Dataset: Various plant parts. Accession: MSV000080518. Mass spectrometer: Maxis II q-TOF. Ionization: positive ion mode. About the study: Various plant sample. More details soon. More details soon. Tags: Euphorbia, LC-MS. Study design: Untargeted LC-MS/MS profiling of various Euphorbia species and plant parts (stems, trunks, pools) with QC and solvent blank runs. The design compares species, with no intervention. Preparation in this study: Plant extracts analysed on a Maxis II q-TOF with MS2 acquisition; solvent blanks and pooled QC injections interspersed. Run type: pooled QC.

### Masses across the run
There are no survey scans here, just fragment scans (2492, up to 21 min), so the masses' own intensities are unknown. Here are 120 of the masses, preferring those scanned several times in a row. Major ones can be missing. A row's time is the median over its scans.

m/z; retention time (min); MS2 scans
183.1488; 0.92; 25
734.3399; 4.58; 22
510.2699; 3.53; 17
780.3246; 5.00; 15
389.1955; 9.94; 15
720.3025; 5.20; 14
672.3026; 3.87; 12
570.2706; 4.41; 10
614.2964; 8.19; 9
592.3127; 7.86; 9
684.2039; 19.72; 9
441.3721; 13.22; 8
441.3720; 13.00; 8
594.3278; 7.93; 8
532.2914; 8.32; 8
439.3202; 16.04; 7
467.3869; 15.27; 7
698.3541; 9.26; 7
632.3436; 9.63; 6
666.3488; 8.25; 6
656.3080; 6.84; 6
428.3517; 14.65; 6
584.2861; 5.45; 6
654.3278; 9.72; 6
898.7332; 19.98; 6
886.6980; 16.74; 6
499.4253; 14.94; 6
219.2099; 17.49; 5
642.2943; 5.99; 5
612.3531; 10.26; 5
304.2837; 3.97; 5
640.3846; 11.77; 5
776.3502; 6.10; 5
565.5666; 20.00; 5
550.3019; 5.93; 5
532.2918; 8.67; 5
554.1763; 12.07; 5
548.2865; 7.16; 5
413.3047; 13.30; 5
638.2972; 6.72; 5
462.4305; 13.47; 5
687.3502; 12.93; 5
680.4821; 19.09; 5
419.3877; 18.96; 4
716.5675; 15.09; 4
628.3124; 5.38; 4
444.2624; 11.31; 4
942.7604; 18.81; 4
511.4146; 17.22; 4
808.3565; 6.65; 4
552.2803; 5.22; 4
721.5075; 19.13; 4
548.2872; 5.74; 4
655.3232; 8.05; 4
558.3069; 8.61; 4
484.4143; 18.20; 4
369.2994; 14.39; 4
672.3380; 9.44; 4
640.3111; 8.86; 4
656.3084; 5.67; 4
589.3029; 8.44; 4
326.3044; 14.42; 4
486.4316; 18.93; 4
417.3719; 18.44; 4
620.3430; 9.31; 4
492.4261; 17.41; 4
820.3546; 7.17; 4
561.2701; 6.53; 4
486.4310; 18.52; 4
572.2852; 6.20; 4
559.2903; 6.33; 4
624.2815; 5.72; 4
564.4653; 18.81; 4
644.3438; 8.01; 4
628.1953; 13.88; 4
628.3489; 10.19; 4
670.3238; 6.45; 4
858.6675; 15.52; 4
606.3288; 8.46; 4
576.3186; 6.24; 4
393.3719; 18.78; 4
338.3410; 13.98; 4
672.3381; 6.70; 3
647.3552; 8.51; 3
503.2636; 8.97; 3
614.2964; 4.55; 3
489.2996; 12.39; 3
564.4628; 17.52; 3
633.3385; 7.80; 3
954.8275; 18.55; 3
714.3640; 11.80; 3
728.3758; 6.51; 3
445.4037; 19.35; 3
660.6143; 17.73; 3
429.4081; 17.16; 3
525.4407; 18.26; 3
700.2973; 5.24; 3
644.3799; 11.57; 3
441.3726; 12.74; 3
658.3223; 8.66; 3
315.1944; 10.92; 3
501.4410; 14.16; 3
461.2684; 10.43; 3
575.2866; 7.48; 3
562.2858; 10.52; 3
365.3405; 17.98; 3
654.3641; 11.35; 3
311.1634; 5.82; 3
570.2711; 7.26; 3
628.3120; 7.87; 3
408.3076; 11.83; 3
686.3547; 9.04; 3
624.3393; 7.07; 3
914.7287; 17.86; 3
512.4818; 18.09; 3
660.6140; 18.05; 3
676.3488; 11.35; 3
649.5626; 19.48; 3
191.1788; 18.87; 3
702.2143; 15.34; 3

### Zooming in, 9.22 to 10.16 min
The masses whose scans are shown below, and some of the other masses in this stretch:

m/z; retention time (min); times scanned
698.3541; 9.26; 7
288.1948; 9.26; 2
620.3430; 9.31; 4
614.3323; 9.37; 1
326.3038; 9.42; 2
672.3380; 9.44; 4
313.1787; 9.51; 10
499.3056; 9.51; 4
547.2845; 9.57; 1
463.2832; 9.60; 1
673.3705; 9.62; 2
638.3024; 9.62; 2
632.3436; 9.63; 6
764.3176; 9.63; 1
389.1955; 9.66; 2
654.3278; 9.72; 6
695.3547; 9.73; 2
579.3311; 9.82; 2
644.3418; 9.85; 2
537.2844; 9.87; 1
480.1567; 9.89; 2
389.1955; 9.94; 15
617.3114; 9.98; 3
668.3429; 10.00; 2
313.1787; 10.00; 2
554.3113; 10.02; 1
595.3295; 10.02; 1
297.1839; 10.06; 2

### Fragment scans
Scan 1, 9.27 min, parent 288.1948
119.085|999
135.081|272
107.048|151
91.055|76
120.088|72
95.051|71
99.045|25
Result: Ion C18H26NO2+, likely [M+NH4]+ of C18H22O2; structure open. Likely class: Benzene and substituted derivatives.
Ranked candidates for C18H22O2 [M+NH4]+:
0.10 Dicumyl peroxide, CC(C)(OOC(C)(C)c1ccccc1)c1ccccc1
0.90 other

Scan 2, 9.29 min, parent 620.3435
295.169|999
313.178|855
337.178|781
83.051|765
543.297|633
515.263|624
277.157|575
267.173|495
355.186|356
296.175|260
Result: Peaks explained: 337.178 C22H25O3+, 313.178 C20H25O3+, 295.169 C20H23O2+, 83.051 C5H7O+. Ion formula C33H50NO10+; adduct and structure open. Likely class: Prenol lipids.

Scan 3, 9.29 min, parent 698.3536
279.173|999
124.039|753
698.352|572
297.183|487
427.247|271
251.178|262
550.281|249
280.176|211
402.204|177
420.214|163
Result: Ion C38H52NO11+, likely [M+H]+ of C38H51NO11; structure open.

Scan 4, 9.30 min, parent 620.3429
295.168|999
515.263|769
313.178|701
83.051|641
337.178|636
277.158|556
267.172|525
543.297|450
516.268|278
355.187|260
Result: Fragments: 515.263 C29H39O8+, 295.168 C20H23O2+. Ion formula C33H50NO10+; adduct and structure open. Likely class: Prenol lipids.

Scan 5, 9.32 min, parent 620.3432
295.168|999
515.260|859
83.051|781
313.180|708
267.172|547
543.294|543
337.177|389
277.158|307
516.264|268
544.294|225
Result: Ion formula C33H50NO10+; adduct and structure open. Likely class: Prenol lipids.

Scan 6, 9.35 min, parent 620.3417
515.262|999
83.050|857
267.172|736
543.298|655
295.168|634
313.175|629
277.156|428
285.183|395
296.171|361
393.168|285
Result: Ion formula C33H50NO10+; adduct and structure open. Likely class: Prenol lipids.

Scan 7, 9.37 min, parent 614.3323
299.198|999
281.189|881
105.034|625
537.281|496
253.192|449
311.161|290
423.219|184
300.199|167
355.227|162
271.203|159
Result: Ion formula probably C34H48NO9+. This scan alone may not settle the call.

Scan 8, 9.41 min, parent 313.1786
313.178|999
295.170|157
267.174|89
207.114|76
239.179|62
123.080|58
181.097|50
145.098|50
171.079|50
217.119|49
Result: Ion formula C20H25O3+; adduct and structure open. May be an in-source fragment.

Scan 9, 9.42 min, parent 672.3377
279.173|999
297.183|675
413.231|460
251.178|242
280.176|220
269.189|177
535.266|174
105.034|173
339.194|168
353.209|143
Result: Ion C36H50NO11+, likely [M+NH4]+ of C36H46O11; structure open.
Ranked candidates for C36H46O11 [M+NH4]+:
0.12 Euphorbiaproliferin I, CCC(=O)OC1C(C)CC2(OC(C)=O)C1C(OC(C)=O)C13COC(C)(C2OC(=O)c2ccccc2)C1C1C(CC3OC(C)=O)C1(C)C
0.88 other

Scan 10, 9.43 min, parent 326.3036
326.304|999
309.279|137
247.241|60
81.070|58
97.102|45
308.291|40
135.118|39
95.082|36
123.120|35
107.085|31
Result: Precursor loses NH3 to 309.279, H2O to 308.291. Ion C20H40NO2+, likely [M+H]+ of C20H39NO2; structure open.

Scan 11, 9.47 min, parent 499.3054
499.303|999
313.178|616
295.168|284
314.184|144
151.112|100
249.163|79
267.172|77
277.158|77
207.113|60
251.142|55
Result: Ion formula probably C30H43O6+. Another ion of the same compound would help confirm this.

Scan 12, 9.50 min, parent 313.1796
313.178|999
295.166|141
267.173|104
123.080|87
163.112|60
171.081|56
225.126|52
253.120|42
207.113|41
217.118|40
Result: Ion formula C20H25O3+; adduct and structure open. May be an in-source fragment.

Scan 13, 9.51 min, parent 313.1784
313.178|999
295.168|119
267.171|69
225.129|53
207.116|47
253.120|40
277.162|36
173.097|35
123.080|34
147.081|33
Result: Precursor loses H2O to 295.168, CH2O2 to 267.171. Ion C20H25O3+, likely [M+H]+ of C20H24O3; structure open. This scan alone may not settle the call.

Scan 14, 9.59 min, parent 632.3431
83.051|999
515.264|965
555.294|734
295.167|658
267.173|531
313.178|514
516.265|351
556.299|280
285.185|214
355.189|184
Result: Fragments: 555.294 C32H43O8+, 515.264 C29H39O8+, 295.167 C20H23O2+. Ion formula C34H50NO10+; adduct and structure open. Likely class: Prenol lipids.

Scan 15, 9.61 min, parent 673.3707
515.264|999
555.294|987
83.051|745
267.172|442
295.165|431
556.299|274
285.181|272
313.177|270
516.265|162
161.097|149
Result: Ion formula C36H53N2O10+; adduct and structure open. Another ion of the same compound would help confirm this.

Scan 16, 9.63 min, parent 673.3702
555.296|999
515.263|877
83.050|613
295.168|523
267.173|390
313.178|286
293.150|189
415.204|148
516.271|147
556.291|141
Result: Ion formula C36H53N2O10+; adduct and structure open. Another ion of the same compound would help confirm this.

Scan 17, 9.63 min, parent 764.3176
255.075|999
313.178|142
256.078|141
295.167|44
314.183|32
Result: Ion formula probably C43H46N3O10+.

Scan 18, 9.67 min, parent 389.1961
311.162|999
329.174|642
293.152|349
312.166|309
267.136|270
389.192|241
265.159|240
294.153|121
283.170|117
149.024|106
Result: Ion C22H29O6+, likely [M+H]+ of C22H28O6; structure open. Likely class: Prenol lipids.

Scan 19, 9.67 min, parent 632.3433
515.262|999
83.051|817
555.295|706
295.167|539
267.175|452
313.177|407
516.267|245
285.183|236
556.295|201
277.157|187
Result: Ion formula C34H50NO10+; adduct and structure open. Likely class: Prenol lipids.

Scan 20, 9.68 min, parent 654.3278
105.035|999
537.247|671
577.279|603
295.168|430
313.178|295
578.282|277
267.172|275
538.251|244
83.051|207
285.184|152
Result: Ion C36H48NO10+, likely [M+NH4]+ of C36H44O10; structure open. Likely class: Prenol lipids.

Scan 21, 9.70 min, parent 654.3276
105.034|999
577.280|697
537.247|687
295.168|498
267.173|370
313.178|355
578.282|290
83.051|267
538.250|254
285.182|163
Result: Ion C36H48NO10+, likely [M+NH4]+ of C36H44O10; structure open.

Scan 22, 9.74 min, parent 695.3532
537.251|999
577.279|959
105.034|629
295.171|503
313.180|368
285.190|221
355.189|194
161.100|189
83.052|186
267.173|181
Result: Ion formula C38H51N2O10+; adduct and structure open. Another ion of the same compound would help confirm this.

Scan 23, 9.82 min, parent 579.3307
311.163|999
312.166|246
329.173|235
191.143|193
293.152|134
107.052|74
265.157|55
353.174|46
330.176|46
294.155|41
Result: Fragments: 353.174 C22H25O4+, 329.173 C20H25O4+, 311.163 C20H23O3+, 293.152 C20H21O2+, 265.157 C19H21O+, 191.143 C13H19O+. Ion formula probably C35H47O7+.

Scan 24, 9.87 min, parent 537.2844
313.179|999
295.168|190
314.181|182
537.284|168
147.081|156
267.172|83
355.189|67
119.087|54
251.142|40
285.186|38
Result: Fragment formulas: 355.189 C22H27O4+, 313.179 C20H25O3+, 295.168 C20H23O2+, 267.172 C19H23O+, 147.081 C10H11O+, 119.087 C9H11+. Ion C32H41O7+, likely [M+H]+ of C32H40O7; structure open.

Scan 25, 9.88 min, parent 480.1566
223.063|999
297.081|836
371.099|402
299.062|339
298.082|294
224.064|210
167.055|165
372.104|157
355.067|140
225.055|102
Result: Reads as siloxane background ion.

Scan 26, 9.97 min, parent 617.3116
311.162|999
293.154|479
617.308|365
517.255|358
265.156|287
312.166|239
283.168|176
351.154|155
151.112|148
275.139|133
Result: Ion C35H46NaO8+, likely [M+Na]+ of C35H46O8; structure open. Another ion of the same compound would help confirm this.

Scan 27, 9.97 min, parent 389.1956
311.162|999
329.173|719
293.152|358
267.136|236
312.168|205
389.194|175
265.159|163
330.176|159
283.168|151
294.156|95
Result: Ion C22H29O6+, likely [M+H]+ of C22H28O6; structure open. Likely class: Prenol lipids.

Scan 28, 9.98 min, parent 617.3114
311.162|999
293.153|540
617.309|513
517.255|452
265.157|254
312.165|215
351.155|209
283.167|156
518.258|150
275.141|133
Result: Ion C35H46NaO8+, likely [M+Na]+ of C35H46O8; structure open. Likely class: Prenol lipids. Another ion of the same compound would help confirm this.

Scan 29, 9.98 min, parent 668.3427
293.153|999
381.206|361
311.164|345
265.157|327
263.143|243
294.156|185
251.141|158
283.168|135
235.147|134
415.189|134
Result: Assigned ions: 381.206 C24H29O4+, 311.164 C20H23O3+, 293.153 C20H21O2+. Ion C37H50NO10+, likely [M+NH4]+ of C37H46O10; structure open. Likely class: Prenol lipids.

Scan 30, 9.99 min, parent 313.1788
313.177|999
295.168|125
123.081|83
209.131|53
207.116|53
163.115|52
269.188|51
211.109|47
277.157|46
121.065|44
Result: Ion formula C20H25O3+; adduct and structure open. May be an in-source fragment.

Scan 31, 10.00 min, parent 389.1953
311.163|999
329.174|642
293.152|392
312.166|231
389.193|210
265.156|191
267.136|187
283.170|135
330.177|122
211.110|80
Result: Ion C22H29O6+, likely [M+H]+ of C22H28O6; structure open. Likely class: Prenol lipids.

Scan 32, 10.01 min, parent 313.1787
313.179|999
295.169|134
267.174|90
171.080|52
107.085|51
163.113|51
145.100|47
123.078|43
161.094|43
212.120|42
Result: Peaks explained: 295.169 C20H23O2+, 267.174 C19H23O+, 171.080 C12H11O+, 163.113 C11H15O+, 145.100 C11H13+, 107.085 C8H11+. Ion formula C20H25O3+; adduct and structure open. May be an in-source fragment.

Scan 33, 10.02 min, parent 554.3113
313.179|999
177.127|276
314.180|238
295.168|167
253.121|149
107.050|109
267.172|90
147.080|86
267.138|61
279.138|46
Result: Ion formula probably C32H44NO7+.

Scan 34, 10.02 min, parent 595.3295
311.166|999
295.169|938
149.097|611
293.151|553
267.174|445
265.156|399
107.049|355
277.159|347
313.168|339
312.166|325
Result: Appears at about the same time as scan 26, and the two masses fit one molecule, C35H46O8, as [M+Na]+ there and [M+H]+ here. So this ion is probably C35H47O8+.

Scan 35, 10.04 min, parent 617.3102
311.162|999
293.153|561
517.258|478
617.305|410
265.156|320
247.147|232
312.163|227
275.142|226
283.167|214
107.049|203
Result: Ion C35H46NaO8+, likely [M+Na]+ of C35H46O8; structure open. Likely class: Prenol lipids. Another ion of the same compound would help confirm this.

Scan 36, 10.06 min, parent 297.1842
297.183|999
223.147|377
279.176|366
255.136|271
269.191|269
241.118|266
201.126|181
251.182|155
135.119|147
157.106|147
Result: Ion formula C20H25O2+; adduct and structure open.

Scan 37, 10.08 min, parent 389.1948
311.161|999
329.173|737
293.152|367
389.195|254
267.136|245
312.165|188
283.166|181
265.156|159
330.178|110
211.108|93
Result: Assigned ions: 329.173 C20H25O4+, 311.161 C20H23O3+, 293.152 C20H21O2+, 267.136 C18H19O2+. Ion C22H29O6+, likely [M+H]+ of C22H28O6; structure open. Likely class: Prenol lipids.

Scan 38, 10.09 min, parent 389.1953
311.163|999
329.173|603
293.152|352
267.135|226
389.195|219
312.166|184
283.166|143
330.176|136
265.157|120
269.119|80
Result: Ion C22H29O6+, likely [M+H]+ of C22H28O6; structure open. Likely class: Prenol lipids.

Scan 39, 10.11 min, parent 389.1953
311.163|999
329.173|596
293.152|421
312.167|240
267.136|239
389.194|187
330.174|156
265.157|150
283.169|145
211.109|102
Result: Ion C22H29O6+, likely [M+H]+ of C22H28O6; structure open.

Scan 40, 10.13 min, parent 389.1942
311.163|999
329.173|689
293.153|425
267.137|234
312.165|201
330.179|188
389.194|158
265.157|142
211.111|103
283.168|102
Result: Ion C22H29O6+, likely [M+H]+ of C22H28O6; structure open. Likely class: Prenol lipids.

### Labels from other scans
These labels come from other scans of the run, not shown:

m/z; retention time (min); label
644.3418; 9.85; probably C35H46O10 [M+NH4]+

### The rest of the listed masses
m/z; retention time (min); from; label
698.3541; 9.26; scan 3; probably C38H51NO11 [M+H]+
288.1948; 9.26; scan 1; probably C18H22O2 [M+NH4]+
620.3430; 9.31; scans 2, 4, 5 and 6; C33H50NO10+
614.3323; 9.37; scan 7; tentatively C34H48NO9+
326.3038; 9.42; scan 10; probably C20H39NO2 [M+H]+
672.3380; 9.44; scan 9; probably C36H46O11 [M+NH4]+
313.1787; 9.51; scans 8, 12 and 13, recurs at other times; probably C20H24O3 [M+H]+ (perhaps background, or a peak's tail)
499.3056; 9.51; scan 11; tentatively C30H43O6+
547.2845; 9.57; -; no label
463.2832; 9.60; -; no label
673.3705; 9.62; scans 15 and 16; probably C36H53N2O10+
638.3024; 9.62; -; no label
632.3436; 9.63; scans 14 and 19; C34H50NO10+
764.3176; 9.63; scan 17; tentatively C43H46N3O10+
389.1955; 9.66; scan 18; probably C22H28O6 [M+H]+
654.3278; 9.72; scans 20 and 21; probably C36H44O10 [M+NH4]+
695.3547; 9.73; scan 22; probably C38H51N2O10+
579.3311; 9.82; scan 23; tentatively C35H47O7+
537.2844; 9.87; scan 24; probably C32H40O7 [M+H]+
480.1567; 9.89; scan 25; probably a siloxane background ion
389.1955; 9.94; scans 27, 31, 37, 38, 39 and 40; probably C22H28O6 [M+H]+
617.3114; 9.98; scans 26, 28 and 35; probably C35H46O8 [M+Na]+
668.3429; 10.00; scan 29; probably C37H46O10 [M+NH4]+
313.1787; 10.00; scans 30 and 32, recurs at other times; C20H25O3+ (perhaps background, or a peak's tail)
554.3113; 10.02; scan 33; tentatively C32H44NO7+
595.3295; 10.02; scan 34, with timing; probably [M+H]+ of the molecule that gives 617.3114 (C35H46O8)
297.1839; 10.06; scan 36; C20H25O2+

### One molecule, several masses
- At 9.98 min, 2 masses probably come from one molecule, C35H46O8: 617.3114 [M+Na]+ and 595.3295 [M+H]+.